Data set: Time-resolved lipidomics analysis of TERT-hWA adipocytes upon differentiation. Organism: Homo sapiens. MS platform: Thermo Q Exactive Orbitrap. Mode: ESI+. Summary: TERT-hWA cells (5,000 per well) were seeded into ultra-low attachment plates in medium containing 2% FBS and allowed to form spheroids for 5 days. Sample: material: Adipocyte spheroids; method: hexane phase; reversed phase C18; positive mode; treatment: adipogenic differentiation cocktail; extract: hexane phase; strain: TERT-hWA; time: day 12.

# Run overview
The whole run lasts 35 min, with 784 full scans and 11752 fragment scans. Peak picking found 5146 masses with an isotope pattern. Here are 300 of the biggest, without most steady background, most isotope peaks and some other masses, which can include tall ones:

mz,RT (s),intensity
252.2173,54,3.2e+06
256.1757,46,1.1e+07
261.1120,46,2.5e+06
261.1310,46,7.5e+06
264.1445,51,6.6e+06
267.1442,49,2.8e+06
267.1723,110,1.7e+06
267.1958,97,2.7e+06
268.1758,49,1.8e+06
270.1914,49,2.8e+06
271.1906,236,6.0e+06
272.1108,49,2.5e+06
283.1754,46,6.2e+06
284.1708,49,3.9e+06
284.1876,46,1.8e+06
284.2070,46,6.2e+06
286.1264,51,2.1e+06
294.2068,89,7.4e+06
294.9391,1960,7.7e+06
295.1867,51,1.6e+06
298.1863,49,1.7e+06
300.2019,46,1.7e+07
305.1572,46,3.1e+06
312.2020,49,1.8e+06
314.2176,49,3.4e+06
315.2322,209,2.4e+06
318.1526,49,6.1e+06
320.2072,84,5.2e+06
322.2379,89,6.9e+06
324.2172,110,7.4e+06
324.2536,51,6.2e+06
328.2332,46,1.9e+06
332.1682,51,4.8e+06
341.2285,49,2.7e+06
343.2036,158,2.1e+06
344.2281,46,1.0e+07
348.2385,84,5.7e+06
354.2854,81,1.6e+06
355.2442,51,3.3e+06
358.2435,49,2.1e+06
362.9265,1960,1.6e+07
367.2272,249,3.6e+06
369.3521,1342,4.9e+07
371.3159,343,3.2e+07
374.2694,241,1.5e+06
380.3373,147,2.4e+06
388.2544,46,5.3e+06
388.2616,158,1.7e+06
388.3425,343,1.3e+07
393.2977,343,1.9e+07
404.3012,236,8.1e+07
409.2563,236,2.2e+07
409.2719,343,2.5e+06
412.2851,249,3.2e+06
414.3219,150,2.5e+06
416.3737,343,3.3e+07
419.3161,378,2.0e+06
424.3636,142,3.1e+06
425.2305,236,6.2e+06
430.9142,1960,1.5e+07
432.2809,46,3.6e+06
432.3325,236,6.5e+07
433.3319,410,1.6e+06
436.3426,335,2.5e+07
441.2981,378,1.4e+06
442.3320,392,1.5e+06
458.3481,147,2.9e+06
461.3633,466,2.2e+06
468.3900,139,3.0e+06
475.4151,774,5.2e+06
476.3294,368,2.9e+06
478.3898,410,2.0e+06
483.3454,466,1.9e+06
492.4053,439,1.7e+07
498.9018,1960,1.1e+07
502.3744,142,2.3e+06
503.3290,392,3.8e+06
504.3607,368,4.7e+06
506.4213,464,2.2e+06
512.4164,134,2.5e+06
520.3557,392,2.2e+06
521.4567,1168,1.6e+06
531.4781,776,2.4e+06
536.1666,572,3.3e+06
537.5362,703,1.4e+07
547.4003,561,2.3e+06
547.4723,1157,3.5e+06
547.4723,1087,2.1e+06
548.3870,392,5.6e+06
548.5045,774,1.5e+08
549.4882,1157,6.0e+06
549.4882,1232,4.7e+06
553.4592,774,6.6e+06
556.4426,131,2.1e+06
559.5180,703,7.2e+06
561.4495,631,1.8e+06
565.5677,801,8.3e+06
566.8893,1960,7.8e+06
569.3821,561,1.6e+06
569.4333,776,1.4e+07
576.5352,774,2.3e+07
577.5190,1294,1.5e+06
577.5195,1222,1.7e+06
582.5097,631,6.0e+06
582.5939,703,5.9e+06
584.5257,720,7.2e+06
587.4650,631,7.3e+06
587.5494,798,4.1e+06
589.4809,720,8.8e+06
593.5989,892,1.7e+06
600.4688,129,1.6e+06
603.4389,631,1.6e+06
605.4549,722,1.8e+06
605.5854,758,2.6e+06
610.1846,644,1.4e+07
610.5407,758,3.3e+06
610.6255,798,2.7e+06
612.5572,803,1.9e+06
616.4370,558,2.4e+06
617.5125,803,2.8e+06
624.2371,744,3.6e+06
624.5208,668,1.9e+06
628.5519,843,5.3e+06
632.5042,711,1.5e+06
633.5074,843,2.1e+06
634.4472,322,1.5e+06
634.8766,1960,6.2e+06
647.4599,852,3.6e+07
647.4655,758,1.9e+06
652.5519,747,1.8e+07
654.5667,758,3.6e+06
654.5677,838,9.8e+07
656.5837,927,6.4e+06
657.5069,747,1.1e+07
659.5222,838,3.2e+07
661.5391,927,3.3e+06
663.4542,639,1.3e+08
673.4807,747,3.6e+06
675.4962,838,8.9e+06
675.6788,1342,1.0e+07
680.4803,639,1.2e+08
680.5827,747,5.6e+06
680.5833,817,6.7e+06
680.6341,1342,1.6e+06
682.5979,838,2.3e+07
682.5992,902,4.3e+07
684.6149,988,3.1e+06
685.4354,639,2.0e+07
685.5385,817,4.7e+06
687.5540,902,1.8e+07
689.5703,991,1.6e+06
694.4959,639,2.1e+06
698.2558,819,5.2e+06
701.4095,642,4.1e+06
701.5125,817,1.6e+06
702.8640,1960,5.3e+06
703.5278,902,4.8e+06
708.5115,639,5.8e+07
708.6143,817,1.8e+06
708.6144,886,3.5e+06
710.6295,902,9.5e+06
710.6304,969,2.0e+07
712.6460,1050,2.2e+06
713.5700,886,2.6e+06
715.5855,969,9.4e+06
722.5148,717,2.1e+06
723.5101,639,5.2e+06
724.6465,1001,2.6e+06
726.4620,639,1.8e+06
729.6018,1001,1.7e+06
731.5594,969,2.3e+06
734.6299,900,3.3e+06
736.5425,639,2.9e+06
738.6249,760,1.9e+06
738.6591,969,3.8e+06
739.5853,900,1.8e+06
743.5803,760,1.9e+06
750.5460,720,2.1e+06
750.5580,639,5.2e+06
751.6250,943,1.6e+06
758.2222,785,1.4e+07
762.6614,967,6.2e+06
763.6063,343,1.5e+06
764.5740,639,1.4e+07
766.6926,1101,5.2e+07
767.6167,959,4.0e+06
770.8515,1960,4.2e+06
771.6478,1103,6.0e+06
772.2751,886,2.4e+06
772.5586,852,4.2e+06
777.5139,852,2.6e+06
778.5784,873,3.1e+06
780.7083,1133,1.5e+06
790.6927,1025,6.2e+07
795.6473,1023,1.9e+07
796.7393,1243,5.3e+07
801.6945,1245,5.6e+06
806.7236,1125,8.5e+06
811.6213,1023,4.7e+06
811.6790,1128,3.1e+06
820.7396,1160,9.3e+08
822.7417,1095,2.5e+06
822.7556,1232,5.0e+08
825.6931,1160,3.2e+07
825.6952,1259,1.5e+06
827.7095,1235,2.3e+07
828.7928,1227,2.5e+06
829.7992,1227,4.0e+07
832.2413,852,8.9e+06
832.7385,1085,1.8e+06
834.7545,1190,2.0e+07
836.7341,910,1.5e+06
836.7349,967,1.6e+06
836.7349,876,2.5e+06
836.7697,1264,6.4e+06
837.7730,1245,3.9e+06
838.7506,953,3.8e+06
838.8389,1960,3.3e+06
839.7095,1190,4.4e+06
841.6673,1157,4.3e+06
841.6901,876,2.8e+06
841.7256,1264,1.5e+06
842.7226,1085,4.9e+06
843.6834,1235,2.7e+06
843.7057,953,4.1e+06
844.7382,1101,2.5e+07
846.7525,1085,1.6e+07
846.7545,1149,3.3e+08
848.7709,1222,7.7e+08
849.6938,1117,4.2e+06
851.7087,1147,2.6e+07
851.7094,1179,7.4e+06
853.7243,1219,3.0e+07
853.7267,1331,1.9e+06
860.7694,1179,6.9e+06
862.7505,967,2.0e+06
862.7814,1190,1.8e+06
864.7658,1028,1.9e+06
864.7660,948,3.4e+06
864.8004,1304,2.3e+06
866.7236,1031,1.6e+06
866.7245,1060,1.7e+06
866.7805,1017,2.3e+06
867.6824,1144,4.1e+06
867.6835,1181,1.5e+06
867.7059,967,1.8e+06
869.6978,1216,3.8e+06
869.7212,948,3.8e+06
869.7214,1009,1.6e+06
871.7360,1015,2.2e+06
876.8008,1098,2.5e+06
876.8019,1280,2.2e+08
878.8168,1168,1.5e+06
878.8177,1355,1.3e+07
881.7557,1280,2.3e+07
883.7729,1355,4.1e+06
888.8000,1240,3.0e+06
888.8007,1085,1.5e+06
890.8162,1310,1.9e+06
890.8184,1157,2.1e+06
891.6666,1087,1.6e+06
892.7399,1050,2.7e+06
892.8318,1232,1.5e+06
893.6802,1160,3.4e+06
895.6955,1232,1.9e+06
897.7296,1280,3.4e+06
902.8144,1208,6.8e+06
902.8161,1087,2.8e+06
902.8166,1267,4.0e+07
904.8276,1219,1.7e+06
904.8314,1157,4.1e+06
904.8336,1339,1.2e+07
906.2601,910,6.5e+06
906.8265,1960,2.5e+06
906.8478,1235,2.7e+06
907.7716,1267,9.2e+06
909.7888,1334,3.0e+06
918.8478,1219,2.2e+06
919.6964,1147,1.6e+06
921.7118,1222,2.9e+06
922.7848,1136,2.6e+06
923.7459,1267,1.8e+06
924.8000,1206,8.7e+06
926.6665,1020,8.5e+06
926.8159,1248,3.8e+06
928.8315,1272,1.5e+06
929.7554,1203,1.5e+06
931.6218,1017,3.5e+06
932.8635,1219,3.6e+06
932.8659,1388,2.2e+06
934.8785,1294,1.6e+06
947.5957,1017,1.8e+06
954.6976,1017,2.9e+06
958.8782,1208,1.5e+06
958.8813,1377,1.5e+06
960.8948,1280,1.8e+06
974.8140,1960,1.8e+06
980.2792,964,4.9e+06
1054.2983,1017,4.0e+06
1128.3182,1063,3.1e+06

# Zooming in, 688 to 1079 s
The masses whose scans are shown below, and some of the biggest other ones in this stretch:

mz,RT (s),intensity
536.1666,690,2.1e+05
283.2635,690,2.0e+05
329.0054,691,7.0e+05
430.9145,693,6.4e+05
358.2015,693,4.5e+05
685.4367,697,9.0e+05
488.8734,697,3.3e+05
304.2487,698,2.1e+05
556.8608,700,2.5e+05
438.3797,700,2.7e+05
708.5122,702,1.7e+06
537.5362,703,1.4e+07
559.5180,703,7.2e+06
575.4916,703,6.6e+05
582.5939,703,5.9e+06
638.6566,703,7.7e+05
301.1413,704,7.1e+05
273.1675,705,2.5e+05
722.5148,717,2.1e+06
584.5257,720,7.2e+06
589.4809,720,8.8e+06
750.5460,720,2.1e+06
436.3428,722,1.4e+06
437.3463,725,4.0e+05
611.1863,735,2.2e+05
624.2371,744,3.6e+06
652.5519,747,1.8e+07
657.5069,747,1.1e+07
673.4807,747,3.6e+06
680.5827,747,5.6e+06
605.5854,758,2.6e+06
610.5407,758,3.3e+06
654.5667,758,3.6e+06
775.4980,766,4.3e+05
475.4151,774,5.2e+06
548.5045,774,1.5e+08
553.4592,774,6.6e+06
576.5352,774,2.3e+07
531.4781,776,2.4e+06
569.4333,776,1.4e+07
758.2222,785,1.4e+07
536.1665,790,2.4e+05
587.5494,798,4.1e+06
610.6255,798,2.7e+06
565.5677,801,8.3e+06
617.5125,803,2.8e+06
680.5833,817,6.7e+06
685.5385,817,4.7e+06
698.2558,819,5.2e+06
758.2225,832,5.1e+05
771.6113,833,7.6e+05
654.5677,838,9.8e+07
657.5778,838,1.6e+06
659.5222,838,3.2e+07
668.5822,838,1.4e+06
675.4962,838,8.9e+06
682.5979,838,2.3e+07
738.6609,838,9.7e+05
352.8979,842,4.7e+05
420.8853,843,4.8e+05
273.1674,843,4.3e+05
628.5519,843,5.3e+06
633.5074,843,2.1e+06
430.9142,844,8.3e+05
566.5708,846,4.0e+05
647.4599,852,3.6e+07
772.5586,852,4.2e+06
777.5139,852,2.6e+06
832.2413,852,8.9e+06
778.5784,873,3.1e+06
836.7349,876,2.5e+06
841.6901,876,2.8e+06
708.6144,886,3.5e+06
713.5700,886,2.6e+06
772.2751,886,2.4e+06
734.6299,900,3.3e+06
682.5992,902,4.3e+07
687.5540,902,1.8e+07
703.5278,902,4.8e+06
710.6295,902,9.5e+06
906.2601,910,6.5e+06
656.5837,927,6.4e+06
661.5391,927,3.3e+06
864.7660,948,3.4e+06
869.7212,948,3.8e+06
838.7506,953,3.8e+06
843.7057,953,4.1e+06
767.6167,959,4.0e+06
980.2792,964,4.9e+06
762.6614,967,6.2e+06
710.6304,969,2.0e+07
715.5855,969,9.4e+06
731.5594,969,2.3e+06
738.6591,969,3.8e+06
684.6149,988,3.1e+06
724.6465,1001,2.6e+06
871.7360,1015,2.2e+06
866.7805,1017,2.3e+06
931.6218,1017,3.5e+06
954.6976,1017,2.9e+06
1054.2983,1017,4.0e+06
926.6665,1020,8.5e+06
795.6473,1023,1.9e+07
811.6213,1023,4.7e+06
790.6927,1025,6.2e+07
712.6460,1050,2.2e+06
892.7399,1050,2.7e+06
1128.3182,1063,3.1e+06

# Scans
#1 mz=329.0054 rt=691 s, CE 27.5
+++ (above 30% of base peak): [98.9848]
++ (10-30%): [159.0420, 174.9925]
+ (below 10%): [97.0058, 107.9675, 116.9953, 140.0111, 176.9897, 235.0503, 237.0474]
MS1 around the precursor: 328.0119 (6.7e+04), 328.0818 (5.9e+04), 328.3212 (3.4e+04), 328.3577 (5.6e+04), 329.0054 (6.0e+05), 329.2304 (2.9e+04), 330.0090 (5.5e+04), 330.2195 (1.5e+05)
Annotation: Ion formula probably C9H19Cl3O4P+. What was isolated is the M+2 isotope of that ion.

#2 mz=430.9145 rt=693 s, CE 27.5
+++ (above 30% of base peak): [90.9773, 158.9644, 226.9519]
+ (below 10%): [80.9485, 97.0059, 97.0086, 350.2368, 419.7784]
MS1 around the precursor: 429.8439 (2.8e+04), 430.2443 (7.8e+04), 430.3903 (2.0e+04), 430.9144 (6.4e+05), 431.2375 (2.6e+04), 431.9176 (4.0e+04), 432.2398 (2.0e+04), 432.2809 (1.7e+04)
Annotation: Reads as salt cluster ion. Confidence 0.84.

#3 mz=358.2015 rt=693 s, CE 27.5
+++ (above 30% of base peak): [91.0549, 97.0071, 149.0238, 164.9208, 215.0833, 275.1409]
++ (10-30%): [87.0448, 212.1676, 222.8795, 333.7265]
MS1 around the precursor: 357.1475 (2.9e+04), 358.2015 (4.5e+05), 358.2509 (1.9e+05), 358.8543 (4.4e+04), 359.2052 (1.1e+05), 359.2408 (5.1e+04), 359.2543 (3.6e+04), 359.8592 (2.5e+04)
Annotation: Ion formula probably C21H28NO4+. This spectrum alone may not be enough to confirm it. Some main peaks are unassigned, so the spectrum may be mixed.

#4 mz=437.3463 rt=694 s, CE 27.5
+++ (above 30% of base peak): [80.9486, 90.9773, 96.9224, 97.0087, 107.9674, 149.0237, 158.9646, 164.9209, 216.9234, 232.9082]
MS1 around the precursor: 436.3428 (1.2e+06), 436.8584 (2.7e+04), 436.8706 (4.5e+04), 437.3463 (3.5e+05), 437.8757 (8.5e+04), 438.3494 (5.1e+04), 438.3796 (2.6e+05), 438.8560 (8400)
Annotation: Composition C26H46NO4+; not identified further. What was isolated is the M+1 isotope of that ion.

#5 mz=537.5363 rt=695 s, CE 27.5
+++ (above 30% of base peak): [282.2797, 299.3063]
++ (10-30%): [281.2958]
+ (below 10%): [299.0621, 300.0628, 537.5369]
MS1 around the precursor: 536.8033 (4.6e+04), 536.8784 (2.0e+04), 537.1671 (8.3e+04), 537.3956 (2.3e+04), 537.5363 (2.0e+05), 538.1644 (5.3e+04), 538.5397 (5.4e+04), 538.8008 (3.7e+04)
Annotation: Likely N-[2-(hexadecanoylamino)ethyl]hexadecanamide, CCCCCCCCCCCCCCCC(=O)NCCNC(=O)CCCCCCCCCCCCCCC or a close isomer (C34H68N2O2, [M+H]+). Confidence 0.73. Class: Fatty Acyls.
Peak assignments: 281.2958 C18H37N2+ | 282.2797 C18H36NO+ | 299.3063 C18H39N2O+ | 537.5369 C34H69N2O2+ (precursor)

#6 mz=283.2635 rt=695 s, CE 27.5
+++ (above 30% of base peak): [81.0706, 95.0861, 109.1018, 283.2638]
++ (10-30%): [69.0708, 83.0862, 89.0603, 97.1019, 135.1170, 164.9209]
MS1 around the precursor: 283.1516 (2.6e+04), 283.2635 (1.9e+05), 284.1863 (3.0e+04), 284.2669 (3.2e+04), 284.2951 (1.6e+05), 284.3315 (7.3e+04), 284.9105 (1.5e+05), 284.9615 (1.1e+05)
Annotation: Likely formula C18H34O2 ([M+H]+, ion C18H35O2+). Confidence 0.77.
Peak assignments: 69.0708 C5H9+ | 81.0706 C6H9+ | 83.0862 C6H11+ | 95.0861 C7H11+ | 97.1019 C7H13+ | 109.1018 C8H13+ | 135.1170 C10H15+ | 283.2638 C18H35O2+ (precursor)

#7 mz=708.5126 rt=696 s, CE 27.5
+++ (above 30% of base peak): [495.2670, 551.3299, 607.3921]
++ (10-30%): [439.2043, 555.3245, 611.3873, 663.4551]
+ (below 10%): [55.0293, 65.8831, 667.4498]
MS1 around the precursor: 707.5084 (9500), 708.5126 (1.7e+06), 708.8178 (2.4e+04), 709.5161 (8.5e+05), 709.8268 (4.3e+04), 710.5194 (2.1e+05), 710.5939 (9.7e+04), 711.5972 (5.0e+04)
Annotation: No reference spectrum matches. No formula scored well. Neutral losses: C2H7N to 663.4551. Small ions: 55.0293 C2H3N2+.

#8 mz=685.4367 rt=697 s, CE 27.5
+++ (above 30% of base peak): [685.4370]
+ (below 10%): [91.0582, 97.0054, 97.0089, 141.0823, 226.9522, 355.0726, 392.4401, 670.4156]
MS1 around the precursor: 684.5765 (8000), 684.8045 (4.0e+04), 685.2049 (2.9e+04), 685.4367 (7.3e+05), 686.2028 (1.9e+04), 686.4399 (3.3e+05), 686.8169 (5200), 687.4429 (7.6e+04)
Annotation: Composition C42H63NaO4P+; not identified further. This ion alone may not settle the call.

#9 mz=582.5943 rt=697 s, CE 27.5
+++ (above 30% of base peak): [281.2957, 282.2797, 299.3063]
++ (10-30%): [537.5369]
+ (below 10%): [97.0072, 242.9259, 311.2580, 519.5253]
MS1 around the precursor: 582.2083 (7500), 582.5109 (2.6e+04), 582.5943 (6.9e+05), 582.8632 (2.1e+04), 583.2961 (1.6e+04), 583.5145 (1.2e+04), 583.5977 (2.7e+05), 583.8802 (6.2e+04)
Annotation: [M+NH4]+ of C36H72N2O2; a weak lead is N-[2-(hexadecanoylamino)ethyl]octadecanamide, CCCCCCCCCCCCCCCCCC(=O)NCCNC(=O)CCCCCCCCCCCCCCC or something close to it. Confidence 0.65.
Peak assignments: 281.2957 C18H37N2+ | 282.2797 C18H36NO+ | 299.3063 C18H39N2O+ | 537.5369 C34H69N2O2+

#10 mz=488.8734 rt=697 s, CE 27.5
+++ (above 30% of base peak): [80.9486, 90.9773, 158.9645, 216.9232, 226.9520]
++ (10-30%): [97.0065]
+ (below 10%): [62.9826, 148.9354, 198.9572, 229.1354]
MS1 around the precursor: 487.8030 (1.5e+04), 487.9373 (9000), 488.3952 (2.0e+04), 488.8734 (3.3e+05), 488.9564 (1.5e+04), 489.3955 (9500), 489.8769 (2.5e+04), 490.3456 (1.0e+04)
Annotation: Reads as inorganic or metal-containing ion. Confidence 0.80.

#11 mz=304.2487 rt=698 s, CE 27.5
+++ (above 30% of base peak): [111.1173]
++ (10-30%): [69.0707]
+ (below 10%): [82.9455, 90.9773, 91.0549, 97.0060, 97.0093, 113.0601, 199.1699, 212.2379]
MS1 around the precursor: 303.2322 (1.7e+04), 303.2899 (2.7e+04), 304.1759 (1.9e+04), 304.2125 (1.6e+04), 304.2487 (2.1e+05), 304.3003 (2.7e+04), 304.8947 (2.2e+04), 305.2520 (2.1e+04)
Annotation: [M+NH4]+ of C16H30O4, probably 2,2,4-Trimethyl-1,3-pentadienol diisobutyrate, CC(C)C(=O)OCC(C)(C)C(OC(=O)C(C)C)C(C)C. Confidence 0.87. Class: Carboxylic acids and derivatives.
Ranked candidates for C16H30O4 [M+NH4]+: 2,2,4-Trimethyl-1,3-pentadienol diisobutyrate, CC(C)C(=O)OCC(C)(C)C(OC(=O)C(C)C)C(C)C 0.87 | (3-butanoyloxy-2,2,4-trimethylpentyl) butanoate, CCCC(=O)OCC(C)(C)C(OC(=O)CCC)C(C)C 0.04 | none of these 0.09
Peak assignments: 69.0707 C5H9+ | 91.0549 C7H7+ | 111.1173 C8H15+ | 113.0601 C6H9O2+ | 199.1699 C12H23O2+ | 212.2379 C14H30N+

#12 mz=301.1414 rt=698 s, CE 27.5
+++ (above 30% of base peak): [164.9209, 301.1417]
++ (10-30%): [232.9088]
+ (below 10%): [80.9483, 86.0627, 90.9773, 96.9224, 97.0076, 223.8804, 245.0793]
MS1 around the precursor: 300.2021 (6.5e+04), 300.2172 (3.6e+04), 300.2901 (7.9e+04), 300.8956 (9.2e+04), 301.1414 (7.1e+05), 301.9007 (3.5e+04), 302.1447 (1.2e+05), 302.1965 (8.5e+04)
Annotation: Composition C16H22NaO4+; not identified further. This ion alone may not settle the call.

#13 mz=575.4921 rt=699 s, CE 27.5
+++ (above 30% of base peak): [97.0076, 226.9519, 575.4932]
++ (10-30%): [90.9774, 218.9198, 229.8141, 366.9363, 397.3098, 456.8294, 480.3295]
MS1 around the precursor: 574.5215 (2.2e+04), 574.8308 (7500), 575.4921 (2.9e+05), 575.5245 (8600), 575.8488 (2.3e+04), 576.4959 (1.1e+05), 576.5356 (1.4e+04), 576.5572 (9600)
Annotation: Elutes with scan 5, and the two masses fit one molecule, C34H68N2O2, as [M+H]+ there and [M+K]+ here. That would make the ion C34H68KN2O2+.

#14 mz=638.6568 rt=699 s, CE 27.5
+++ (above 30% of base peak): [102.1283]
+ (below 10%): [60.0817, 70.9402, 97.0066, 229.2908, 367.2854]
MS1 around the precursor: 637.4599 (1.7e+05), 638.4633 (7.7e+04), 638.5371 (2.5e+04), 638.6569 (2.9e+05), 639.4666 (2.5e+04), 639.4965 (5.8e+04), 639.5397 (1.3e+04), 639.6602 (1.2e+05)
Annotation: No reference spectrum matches. Ranked ion formulas (unconfirmed): C40H84N3O2+ 0.20. Small ions: 102.1283 C6H16N+.

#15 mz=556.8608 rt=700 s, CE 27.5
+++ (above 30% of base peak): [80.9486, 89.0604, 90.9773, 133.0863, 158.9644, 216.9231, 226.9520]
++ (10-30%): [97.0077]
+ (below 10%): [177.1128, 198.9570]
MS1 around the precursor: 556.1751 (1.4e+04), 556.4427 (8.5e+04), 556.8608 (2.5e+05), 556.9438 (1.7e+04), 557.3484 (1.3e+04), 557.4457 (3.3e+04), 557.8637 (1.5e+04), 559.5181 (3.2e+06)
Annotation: Reads as inorganic or metal-containing ion. Confidence 0.80.

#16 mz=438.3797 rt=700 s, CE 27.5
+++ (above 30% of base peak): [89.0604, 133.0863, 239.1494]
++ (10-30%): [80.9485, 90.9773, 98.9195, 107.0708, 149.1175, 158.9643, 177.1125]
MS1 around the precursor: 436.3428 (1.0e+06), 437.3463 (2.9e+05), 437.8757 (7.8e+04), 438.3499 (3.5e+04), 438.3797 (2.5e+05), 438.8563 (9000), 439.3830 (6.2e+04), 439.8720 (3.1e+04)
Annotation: Likely formula C23H48O6 ([M+NH4]+, ion C23H52NO6+). Confidence 0.89. Class: Organooxygen compounds.
Peak assignments: 107.0708 C4H11O3+ | 149.1175 C7H17O3+ | 239.1494 C10H23O6+

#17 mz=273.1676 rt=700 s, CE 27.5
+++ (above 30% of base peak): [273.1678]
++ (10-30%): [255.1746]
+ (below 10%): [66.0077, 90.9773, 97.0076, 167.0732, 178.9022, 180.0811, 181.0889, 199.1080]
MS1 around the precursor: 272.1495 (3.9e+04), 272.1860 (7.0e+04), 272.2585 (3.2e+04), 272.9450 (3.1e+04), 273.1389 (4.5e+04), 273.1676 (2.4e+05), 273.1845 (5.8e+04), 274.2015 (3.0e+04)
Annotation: Composition C12H26NaO5+; not identified further. This ion alone may not settle the call.

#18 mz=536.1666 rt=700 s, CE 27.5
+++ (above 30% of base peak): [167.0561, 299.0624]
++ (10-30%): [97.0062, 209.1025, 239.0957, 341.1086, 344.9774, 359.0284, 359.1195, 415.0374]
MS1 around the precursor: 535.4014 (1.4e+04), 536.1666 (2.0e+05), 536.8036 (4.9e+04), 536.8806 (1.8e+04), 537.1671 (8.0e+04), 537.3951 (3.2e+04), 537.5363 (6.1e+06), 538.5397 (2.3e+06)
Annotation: Reads as siloxane background ion. Confidence 0.95.

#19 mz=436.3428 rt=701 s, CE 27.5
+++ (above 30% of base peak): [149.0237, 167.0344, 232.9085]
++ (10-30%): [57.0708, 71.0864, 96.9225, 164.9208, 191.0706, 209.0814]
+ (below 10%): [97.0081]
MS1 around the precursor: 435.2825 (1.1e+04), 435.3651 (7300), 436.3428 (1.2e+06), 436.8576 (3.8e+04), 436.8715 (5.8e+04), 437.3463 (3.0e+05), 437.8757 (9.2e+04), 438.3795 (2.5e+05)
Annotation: [M+NH4]+ of C26H42O4; a weak lead is Diisononyl phthalate, CC(C)CCCCCCOC(=O)c1ccccc1C(=O)OCCCCCCC(C)C or something close to it. Confidence 0.67. Class: Benzene and substituted derivatives.
Ranked candidates for C26H42O4 [M+NH4]+: Diisononyl phthalate, CC(C)CCCCCCOC(=O)c1ccccc1C(=O)OCCCCCCC(C)C 0.27 | 3-O-pentadecyl 1-O-propyl benzene-1,3-dicarboxylate, CCCCCCCCCCCCCCCOC(=O)c1cccc(C(=O)OCCC)c1 0.03 | Dinonyl phthalate, CCCCCCCCCOC(=O)c1ccccc1C(=O)OCCCCCCCCC 0.03 | Octyl decyl phthalate, CCCCCCCCCCOC(=O)c1ccccc1C(=O)OCCCCCCCC 0.03 | none of these 0.64
Peak assignments: 57.0708 C4H9+ | 71.0864 C5H11+ | 149.0237 C8H5O3+ | 167.0344 C8H7O4+ | 191.0706 C11H11O3+ | 209.0814 C11H13O4+

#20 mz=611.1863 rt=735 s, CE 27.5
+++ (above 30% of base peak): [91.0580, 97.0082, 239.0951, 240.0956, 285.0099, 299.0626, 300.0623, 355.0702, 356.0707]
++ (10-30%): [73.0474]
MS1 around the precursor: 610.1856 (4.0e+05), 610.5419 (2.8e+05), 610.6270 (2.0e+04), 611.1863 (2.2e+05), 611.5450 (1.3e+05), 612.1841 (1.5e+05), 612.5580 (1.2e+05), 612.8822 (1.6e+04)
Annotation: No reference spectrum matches. No formula scored well.

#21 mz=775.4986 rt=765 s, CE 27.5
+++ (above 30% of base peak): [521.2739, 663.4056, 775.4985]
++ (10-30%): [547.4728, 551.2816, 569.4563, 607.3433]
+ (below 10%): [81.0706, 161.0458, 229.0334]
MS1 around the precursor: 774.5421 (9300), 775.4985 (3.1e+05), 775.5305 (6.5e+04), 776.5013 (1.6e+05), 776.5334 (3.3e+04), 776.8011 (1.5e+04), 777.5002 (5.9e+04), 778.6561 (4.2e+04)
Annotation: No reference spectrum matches. No formula scored well. Small ions: 81.0706 C6H9+.

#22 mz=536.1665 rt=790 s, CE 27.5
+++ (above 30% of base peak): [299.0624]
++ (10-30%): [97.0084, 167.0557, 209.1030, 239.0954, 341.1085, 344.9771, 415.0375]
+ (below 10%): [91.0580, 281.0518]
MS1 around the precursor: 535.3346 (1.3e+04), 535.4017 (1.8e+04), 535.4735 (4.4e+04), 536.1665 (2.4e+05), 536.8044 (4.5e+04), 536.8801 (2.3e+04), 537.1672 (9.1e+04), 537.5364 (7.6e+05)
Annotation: Reads as siloxane background ion. Confidence 0.95.

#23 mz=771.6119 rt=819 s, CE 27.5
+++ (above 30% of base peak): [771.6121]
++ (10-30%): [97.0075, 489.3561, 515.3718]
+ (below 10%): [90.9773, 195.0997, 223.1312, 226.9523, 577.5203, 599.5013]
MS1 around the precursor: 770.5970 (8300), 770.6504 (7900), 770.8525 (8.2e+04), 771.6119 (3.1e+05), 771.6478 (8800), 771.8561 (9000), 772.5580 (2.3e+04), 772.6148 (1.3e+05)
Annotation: Ion formula probably C46H84NaO7+.
Peak assignments: 195.0997 C9H16NaO3+ | 223.1312 C11H20NaO3+ | 489.3561 C28H50NaO5+ | 515.3718 C30H52NaO5+ | 771.6121 C46H84NaO7+ (precursor)

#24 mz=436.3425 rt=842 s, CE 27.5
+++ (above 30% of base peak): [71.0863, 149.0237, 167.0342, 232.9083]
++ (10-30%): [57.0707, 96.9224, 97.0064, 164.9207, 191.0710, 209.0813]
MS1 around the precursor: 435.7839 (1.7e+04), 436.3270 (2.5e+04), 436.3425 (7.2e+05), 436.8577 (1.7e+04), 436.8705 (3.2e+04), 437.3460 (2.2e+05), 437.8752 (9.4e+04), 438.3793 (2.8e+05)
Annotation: [M+NH4]+ of C26H42O4; a weak lead is Diisononyl phthalate, CC(C)CCCCCCOC(=O)c1ccccc1C(=O)OCCCCCCC(C)C or something close to it. Confidence 0.67. Class: Benzene and substituted derivatives.
Ranked candidates for C26H42O4 [M+NH4]+: Diisononyl phthalate, CC(C)CCCCCCOC(=O)c1ccccc1C(=O)OCCCCCCC(C)C 0.26 | 3-O-pentadecyl 1-O-propyl benzene-1,3-dicarboxylate, CCCCCCCCCCCCCCCOC(=O)c1cccc(C(=O)OCCC)c1 0.03 | Dinonyl phthalate, CCCCCCCCCOC(=O)c1ccccc1C(=O)OCCCCCCCCC 0.03 | Octyl decyl phthalate, CCCCCCCCCCOC(=O)c1ccccc1C(=O)OCCCCCCCC 0.03 | none of these 0.65
Peak assignments: 57.0707 C4H9+ | 71.0863 C5H11+ | 149.0237 C8H5O3+ | 167.0342 C8H7O4+ | 191.0710 C11H11O3+ | 209.0813 C11H13O4+

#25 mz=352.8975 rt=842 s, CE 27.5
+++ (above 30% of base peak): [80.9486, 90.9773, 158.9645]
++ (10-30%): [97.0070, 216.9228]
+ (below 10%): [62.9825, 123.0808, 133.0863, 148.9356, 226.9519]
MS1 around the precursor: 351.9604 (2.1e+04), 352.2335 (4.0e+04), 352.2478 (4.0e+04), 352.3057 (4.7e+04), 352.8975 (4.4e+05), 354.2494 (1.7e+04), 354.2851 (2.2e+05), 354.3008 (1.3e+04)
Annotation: Reads as inorganic or metal-containing ion. Confidence 0.80.

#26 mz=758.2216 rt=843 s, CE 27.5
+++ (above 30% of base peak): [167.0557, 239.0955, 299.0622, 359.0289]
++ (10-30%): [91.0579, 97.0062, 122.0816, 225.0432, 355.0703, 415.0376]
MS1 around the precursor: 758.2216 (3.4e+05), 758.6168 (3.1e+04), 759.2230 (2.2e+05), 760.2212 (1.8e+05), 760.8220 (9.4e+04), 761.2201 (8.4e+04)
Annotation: Reads as siloxane background ion. Confidence 0.95.

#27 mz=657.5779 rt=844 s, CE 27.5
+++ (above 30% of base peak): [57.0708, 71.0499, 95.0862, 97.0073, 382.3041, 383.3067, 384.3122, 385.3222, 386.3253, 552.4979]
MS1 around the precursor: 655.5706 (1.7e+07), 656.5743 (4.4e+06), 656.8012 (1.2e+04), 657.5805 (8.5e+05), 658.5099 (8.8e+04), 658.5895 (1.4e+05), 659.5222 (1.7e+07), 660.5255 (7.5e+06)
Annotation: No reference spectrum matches. No formula scored well. Small ions: 95.0862 C7H11+, 71.0499 C4H7O+.

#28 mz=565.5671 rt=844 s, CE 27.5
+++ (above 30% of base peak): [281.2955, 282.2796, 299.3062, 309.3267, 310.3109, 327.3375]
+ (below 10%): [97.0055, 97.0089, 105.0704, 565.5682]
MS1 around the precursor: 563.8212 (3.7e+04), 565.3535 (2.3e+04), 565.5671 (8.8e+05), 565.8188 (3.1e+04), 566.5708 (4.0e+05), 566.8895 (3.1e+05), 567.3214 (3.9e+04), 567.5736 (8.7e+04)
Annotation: Likely N-[2-(hexadecanoylamino)ethyl]octadecanamide, CCCCCCCCCCCCCCCCCC(=O)NCCNC(=O)CCCCCCCCCCCCCCC or a close isomer (C36H72N2O2, [M+H]+). Confidence 0.73. Class: Fatty Acyls.
Peak assignments: 281.2955 C18H37N2+ | 282.2796 C18H36NO+ | 299.3062 C18H39N2O+ | 310.3109 C20H40NO+ | 327.3375 C20H43N2O+ | 565.5682 C36H73N2O2+ (precursor)

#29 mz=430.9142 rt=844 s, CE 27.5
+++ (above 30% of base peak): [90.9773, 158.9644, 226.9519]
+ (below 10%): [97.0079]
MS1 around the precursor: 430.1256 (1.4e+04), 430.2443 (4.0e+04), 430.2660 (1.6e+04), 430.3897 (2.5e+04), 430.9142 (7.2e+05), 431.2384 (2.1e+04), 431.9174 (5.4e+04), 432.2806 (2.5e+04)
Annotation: Reads as salt cluster ion. Confidence 0.84.

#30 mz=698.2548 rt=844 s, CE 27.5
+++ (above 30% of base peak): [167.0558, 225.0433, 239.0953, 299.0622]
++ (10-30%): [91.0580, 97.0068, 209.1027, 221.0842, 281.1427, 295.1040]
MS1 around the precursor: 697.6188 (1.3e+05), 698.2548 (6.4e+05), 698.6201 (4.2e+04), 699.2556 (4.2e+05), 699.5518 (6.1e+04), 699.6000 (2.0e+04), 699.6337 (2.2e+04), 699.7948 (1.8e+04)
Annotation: Reads as siloxane background ion. Confidence 0.95.

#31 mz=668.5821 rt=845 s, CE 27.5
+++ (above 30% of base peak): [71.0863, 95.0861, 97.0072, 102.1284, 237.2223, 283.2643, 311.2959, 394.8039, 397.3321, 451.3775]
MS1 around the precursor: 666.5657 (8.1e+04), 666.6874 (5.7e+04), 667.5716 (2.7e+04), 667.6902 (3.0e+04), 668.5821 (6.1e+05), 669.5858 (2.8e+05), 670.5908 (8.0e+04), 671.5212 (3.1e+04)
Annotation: Ion formula probably C40H78NO6+. A better scan would help confirm this.

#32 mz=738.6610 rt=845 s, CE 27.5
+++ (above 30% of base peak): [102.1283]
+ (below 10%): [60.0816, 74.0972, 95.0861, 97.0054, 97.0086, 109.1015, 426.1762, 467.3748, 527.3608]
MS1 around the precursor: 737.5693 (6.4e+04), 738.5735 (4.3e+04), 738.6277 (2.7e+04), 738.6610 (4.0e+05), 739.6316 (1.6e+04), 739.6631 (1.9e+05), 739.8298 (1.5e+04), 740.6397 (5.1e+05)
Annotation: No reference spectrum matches. Ranked ion formulas (unconfirmed): C45H88NO6+ 0.75. Small ions: 102.1283 C6H16N+.

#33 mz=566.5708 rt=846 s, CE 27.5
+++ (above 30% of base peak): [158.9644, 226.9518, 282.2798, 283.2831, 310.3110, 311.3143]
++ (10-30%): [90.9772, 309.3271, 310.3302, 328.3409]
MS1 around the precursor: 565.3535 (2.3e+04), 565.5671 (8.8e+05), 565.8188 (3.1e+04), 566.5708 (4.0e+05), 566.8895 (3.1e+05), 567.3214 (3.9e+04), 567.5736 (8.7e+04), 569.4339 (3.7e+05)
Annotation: Composition C36H73N2O2+; not identified further. What was isolated is the M+1 isotope of that ion.

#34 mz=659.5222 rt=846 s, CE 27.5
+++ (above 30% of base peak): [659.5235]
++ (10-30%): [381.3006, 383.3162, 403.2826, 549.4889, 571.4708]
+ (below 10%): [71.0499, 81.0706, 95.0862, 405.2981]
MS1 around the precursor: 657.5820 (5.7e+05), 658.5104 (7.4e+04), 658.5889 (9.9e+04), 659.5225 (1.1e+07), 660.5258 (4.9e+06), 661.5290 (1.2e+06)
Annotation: Ion formula probably C39H72NaO6+.
Peak assignments: 71.0499 C4H7O+ | 81.0706 C6H9+ | 95.0862 C7H11+ | 403.2826 C23H40NaO4+ | 405.2981 C23H42NaO4+ | 571.4708 C35H64NaO4+ | 659.5235 C39H72NaO6+ (precursor)

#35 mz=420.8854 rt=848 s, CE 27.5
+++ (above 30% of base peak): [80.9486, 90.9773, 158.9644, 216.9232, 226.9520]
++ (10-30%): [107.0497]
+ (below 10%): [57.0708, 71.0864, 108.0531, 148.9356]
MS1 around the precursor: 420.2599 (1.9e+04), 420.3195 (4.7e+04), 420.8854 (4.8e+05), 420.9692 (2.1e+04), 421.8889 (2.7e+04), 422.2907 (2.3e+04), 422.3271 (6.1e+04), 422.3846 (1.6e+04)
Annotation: Reads as inorganic or metal-containing ion. Confidence 0.80.

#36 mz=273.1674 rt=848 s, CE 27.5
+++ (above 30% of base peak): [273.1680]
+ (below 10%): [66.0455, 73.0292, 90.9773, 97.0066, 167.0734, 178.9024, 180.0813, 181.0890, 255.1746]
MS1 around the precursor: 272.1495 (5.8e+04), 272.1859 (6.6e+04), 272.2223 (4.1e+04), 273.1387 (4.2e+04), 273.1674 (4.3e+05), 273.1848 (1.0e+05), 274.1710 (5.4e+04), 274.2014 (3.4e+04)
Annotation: Composition C12H26NaO5+; not identified further. This ion alone may not settle the call.

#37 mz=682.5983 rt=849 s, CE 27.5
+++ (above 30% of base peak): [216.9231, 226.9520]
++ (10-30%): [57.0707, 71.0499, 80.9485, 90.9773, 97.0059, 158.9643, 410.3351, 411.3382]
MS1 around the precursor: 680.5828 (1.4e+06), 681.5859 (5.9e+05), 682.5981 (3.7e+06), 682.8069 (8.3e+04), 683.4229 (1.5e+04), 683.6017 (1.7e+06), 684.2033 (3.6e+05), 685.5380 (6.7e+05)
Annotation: Reads as inorganic or metal-containing ion. A better scan would help confirm this. Confidence 0.78.

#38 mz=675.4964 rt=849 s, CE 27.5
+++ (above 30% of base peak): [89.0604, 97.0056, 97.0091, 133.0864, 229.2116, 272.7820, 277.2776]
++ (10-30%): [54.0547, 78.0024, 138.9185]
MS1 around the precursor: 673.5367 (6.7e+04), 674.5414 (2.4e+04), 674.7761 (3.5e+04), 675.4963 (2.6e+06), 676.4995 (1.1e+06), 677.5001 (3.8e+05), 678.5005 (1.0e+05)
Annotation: Appears at about the same time as scan 34, and the two masses fit one molecule, C39H72O6, as [M+Na]+ there and [M+K]+ here. So this ion is probably C39H72KO6+.

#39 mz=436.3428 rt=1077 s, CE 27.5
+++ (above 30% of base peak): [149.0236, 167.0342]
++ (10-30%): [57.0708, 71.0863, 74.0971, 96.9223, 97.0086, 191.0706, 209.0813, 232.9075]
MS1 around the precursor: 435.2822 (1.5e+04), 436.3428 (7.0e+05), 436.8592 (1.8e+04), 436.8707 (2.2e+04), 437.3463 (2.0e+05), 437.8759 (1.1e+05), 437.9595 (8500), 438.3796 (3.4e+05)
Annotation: [M+NH4]+ of C26H42O4; a weak lead is Diisononyl phthalate, CC(C)CCCCCCOC(=O)c1ccccc1C(=O)OCCCCCCC(C)C or something close to it. Confidence 0.56. Class: Benzene and substituted derivatives.
Ranked candidates for C26H42O4 [M+NH4]+: Diisononyl phthalate, CC(C)CCCCCCOC(=O)c1ccccc1C(=O)OCCCCCCC(C)C 0.26 | Dinonyl phthalate, CCCCCCCCCOC(=O)c1ccccc1C(=O)OCCCCCCCCC 0.04 | CCCCCCCCCCOC(=O)c1ccccc1C(=O)OC(C)CCCC(C)C 0.03 | none of these 0.67
Peak assignments: 57.0708 C4H9+ | 71.0863 C5H11+ | 149.0236 C8H5O3+ | 167.0342 C8H7O4+ | 191.0706 C11H11O3+ | 209.0813 C11H13O4+

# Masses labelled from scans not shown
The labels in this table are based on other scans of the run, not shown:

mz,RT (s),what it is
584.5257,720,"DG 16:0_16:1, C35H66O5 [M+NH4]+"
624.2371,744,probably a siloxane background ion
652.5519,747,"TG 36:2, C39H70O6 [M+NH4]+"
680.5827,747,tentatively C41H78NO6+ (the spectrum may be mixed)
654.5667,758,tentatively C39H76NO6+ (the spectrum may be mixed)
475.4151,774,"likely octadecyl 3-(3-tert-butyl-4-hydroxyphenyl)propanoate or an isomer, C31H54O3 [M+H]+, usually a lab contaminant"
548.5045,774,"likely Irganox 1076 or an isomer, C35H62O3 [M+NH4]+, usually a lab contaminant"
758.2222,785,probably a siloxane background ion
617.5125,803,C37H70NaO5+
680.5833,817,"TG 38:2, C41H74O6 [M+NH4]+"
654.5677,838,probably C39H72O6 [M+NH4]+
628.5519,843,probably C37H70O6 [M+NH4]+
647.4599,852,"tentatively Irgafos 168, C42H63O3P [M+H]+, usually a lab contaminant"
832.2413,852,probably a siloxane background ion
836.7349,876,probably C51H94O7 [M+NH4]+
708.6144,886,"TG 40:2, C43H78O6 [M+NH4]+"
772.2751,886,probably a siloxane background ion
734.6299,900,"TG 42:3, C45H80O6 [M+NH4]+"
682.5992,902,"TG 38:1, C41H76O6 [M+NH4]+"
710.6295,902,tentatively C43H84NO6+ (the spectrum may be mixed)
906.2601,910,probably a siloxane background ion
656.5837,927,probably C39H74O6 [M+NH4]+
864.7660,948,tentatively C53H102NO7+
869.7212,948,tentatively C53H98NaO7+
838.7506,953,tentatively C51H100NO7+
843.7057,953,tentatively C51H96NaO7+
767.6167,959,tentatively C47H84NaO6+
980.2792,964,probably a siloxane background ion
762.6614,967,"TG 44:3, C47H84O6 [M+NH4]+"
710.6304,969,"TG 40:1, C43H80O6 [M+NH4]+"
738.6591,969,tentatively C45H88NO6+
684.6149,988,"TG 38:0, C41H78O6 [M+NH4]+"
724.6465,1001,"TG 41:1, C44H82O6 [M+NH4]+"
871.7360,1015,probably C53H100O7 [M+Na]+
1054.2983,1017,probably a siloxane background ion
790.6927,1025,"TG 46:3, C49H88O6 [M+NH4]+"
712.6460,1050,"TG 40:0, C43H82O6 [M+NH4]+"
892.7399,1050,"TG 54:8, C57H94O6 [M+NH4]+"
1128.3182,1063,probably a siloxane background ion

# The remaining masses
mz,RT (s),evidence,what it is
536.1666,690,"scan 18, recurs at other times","probably a siloxane background ion (perhaps background, or a peak's tail)"
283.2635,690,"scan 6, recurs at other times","probably C18H34O2 [M+H]+ (perhaps background, or a peak's tail)"
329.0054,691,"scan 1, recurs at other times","perhaps an isotope peak of C9H19Cl3O4P+ (perhaps background, or a peak's tail)"
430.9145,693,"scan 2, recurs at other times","probably a salt cluster ion (perhaps background, or a peak's tail)"
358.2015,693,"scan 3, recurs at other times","tentatively C21H28NO4+ (the spectrum may be mixed) (perhaps background, or a peak's tail)"
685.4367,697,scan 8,probably C42H63NaO4P+
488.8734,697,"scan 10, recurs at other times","probably an inorganic or metal-containing ion (perhaps background, or a peak's tail)"
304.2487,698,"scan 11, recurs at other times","likely 2,2,4-Trimethyl-1,3-pentadienol diisobutyrate, C16H30O4 [M+NH4]+, usually a lab contaminant (perhaps background, or a peak's tail)"
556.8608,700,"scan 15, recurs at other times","probably an inorganic or metal-containing ion (perhaps background, or a peak's tail)"
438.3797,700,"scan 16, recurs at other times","probably C23H48O6 [M+NH4]+ (perhaps background, or a peak's tail)"
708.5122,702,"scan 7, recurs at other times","unknown (perhaps background, or a peak's tail)"
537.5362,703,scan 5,"likely N-[2-(hexadecanoylamino)ethyl]hexadecanamide or an isomer, C34H68N2O2 [M+H]+, usually a lab contaminant"
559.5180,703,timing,"probably [M+Na]+ of the molecule that gives 537.5362 (likely N-[2-(hexadecanoylamino)ethyl]hexadecanamide or an isomer), usually a lab contaminant"
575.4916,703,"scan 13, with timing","probably [M+K]+ of the molecule that gives 537.5362 (likely N-[2-(hexadecanoylamino)ethyl]hexadecanamide or an isomer), usually a lab contaminant"
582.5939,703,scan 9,"tentatively N-[2-(hexadecanoylamino)ethyl]octadecanamide or an isomer, C36H72N2O2 [M+NH4]+, usually a lab contaminant"
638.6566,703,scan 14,unknown
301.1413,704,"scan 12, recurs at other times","probably C16H22NaO4+ (perhaps background, or a peak's tail)"
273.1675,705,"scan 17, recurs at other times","probably C12H26NaO5+ (perhaps background, or a peak's tail)"
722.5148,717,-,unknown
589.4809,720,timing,probably [M+Na]+ of the molecule that gives 584.5257 (DG 16:0_16:1)
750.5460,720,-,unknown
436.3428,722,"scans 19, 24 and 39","tentatively Diisononyl phthalate or an isomer, C26H42O4 [M+NH4]+, usually a lab contaminant"
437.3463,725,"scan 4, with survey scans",probably an isotope peak of 436.3428
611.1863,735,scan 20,unknown
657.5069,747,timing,probably [M+Na]+ of the molecule that gives 652.5519 (TG 36:2)
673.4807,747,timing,probably [M+K]+ of the molecule that gives 652.5519 (TG 36:2)
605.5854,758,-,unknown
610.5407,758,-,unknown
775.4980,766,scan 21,unknown
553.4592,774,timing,"probably [M+Na]+ of the molecule that gives 548.5045 (likely Irganox 1076 or an isomer), usually a lab contaminant"
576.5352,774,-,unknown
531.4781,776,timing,"probably [M+H]+ of the molecule that gives 548.5045 (likely Irganox 1076 or an isomer), usually a lab contaminant"
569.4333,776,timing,"probably [M+K]+ of the molecule that gives 548.5045 (likely Irganox 1076 or an isomer), usually a lab contaminant"
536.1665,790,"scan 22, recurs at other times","probably a siloxane background ion (perhaps background, or a peak's tail)"
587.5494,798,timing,"probably [M+Na]+ of the molecule that gives 565.5677 (likely N-[2-(hexadecanoylamino)ethyl]octadecanamide or an isomer), usually a lab contaminant"
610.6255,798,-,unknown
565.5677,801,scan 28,"likely N-[2-(hexadecanoylamino)ethyl]octadecanamide or an isomer, C36H72N2O2 [M+H]+, usually a lab contaminant"
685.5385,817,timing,probably [M+Na]+ of the molecule that gives 680.5833 (TG 38:2)
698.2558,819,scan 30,probably a siloxane background ion
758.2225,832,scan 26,probably a siloxane background ion
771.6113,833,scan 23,tentatively C46H84NaO7+
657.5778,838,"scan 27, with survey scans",probably an isotope peak of 654.5677
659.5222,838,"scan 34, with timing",probably [M+Na]+ of the molecule that gives 654.5677 (C39H72O6)
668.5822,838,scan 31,tentatively C40H78NO6+
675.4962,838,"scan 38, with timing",probably [M+K]+ of the molecule that gives 654.5677 (C39H72O6)
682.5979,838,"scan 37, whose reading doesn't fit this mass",unknown
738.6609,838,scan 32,unknown
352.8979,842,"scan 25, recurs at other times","probably an inorganic or metal-containing ion (perhaps background, or a peak's tail)"
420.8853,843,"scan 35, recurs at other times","probably an inorganic or metal-containing ion (perhaps background, or a peak's tail)"
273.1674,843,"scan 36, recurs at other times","probably C12H26NaO5+ (perhaps background, or a peak's tail)"
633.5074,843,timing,probably [M+Na]+ of the molecule that gives 628.5519 (C37H70O6)
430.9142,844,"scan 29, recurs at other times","probably a salt cluster ion (perhaps background, or a peak's tail)"
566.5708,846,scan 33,perhaps an isotope peak of C36H73N2O2+
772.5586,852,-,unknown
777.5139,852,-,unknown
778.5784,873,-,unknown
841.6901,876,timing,probably [M+Na]+ of the molecule that gives 836.7349 (C51H94O7)
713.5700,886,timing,probably [M+Na]+ of the molecule that gives 708.6144 (TG 40:2)
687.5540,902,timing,probably [M+Na]+ of the molecule that gives 682.5992 (TG 38:1)
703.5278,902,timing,probably [M+K]+ of the molecule that gives 682.5992 (TG 38:1)
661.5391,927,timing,probably [M+Na]+ of the molecule that gives 656.5837 (C39H74O6)
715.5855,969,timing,probably [M+Na]+ of the molecule that gives 710.6304 (TG 40:1)
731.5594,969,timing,probably [M+K]+ of the molecule that gives 710.6304 (TG 40:1)
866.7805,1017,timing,probably [M+NH4]+ of the molecule that gives 871.7360 (C53H100O7)
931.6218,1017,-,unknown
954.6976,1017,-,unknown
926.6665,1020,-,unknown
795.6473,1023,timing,probably [M+Na]+ of the molecule that gives 790.6927 (TG 46:3)
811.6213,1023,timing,probably [M+K]+ of the molecule that gives 790.6927 (TG 46:3)

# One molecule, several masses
- At 703 s, 3 masses probably come from one molecule, likely N-[2-(hexadecanoylamino)ethyl]hexadecanamide or an isomer (C34H68N2O2), usually a lab contaminant: 537.5362 [M+H]+, 559.5180 [M+Na]+ and 575.4916 [M+K]+.
- At 720 s, 2 masses probably come from one molecule, DG 16:0_16:1 (C35H66O5): 584.5257 [M+NH4]+ and 589.4809 [M+Na]+.
- At 747 s, 3 masses probably come from one molecule, TG 36:2 (C39H70O6): 652.5519 [M+NH4]+, 657.5069 [M+Na]+ and 673.4807 [M+K]+.
- At 774 s, 4 masses probably come from one molecule, likely Irganox 1076 or an isomer (C35H62O3), usually a lab contaminant: 548.5045 [M+NH4]+, 531.4781 [M+H]+, 553.4592 [M+Na]+ and 569.4333 [M+K]+.
- At 801 s, 2 masses probably come from one molecule, likely N-[2-(hexadecanoylamino)ethyl]octadecanamide or an isomer (C36H72N2O2), usually a lab contaminant: 565.5677 [M+H]+ and 587.5494 [M+Na]+.
- At 817 s, 2 masses probably come from one molecule, TG 38:2 (C41H74O6): 680.5833 [M+NH4]+ and 685.5385 [M+Na]+.
- At 838 s, 3 masses probably come from one molecule, C39H72O6: 654.5677 [M+NH4]+, 659.5222 [M+Na]+ and 675.4962 [M+K]+.
- At 843 s, 2 masses probably come from one molecule, C37H70O6: 628.5519 [M+NH4]+ and 633.5074 [M+Na]+.
- At 876 s, 2 masses probably come from one molecule, C51H94O7: 836.7349 [M+NH4]+ and 841.6901 [M+Na]+.
- At 886 s, 2 masses probably come from one molecule, TG 40:2 (C43H78O6): 708.6144 [M+NH4]+ and 713.5700 [M+Na]+.
- At 902 s, 3 masses probably come from one molecule, TG 38:1 (C41H76O6): 682.5992 [M+NH4]+, 687.5540 [M+Na]+ and 703.5278 [M+K]+.
- At 927 s, 2 masses probably come from one molecule, C39H74O6: 656.5837 [M+NH4]+ and 661.5391 [M+Na]+.
- At 969 s, 3 masses probably come from one molecule, TG 40:1 (C43H80O6): 710.6304 [M+NH4]+, 715.5855 [M+Na]+ and 731.5594 [M+K]+.
- At 1015 s, 2 masses probably come from one molecule, C53H100O7: 871.7360 [M+Na]+ and 866.7805 [M+NH4]+.
- At 1025 s, 3 masses probably come from one molecule, TG 46:3 (C49H88O6): 790.6927 [M+NH4]+, 795.6473 [M+Na]+ and 811.6213 [M+K]+.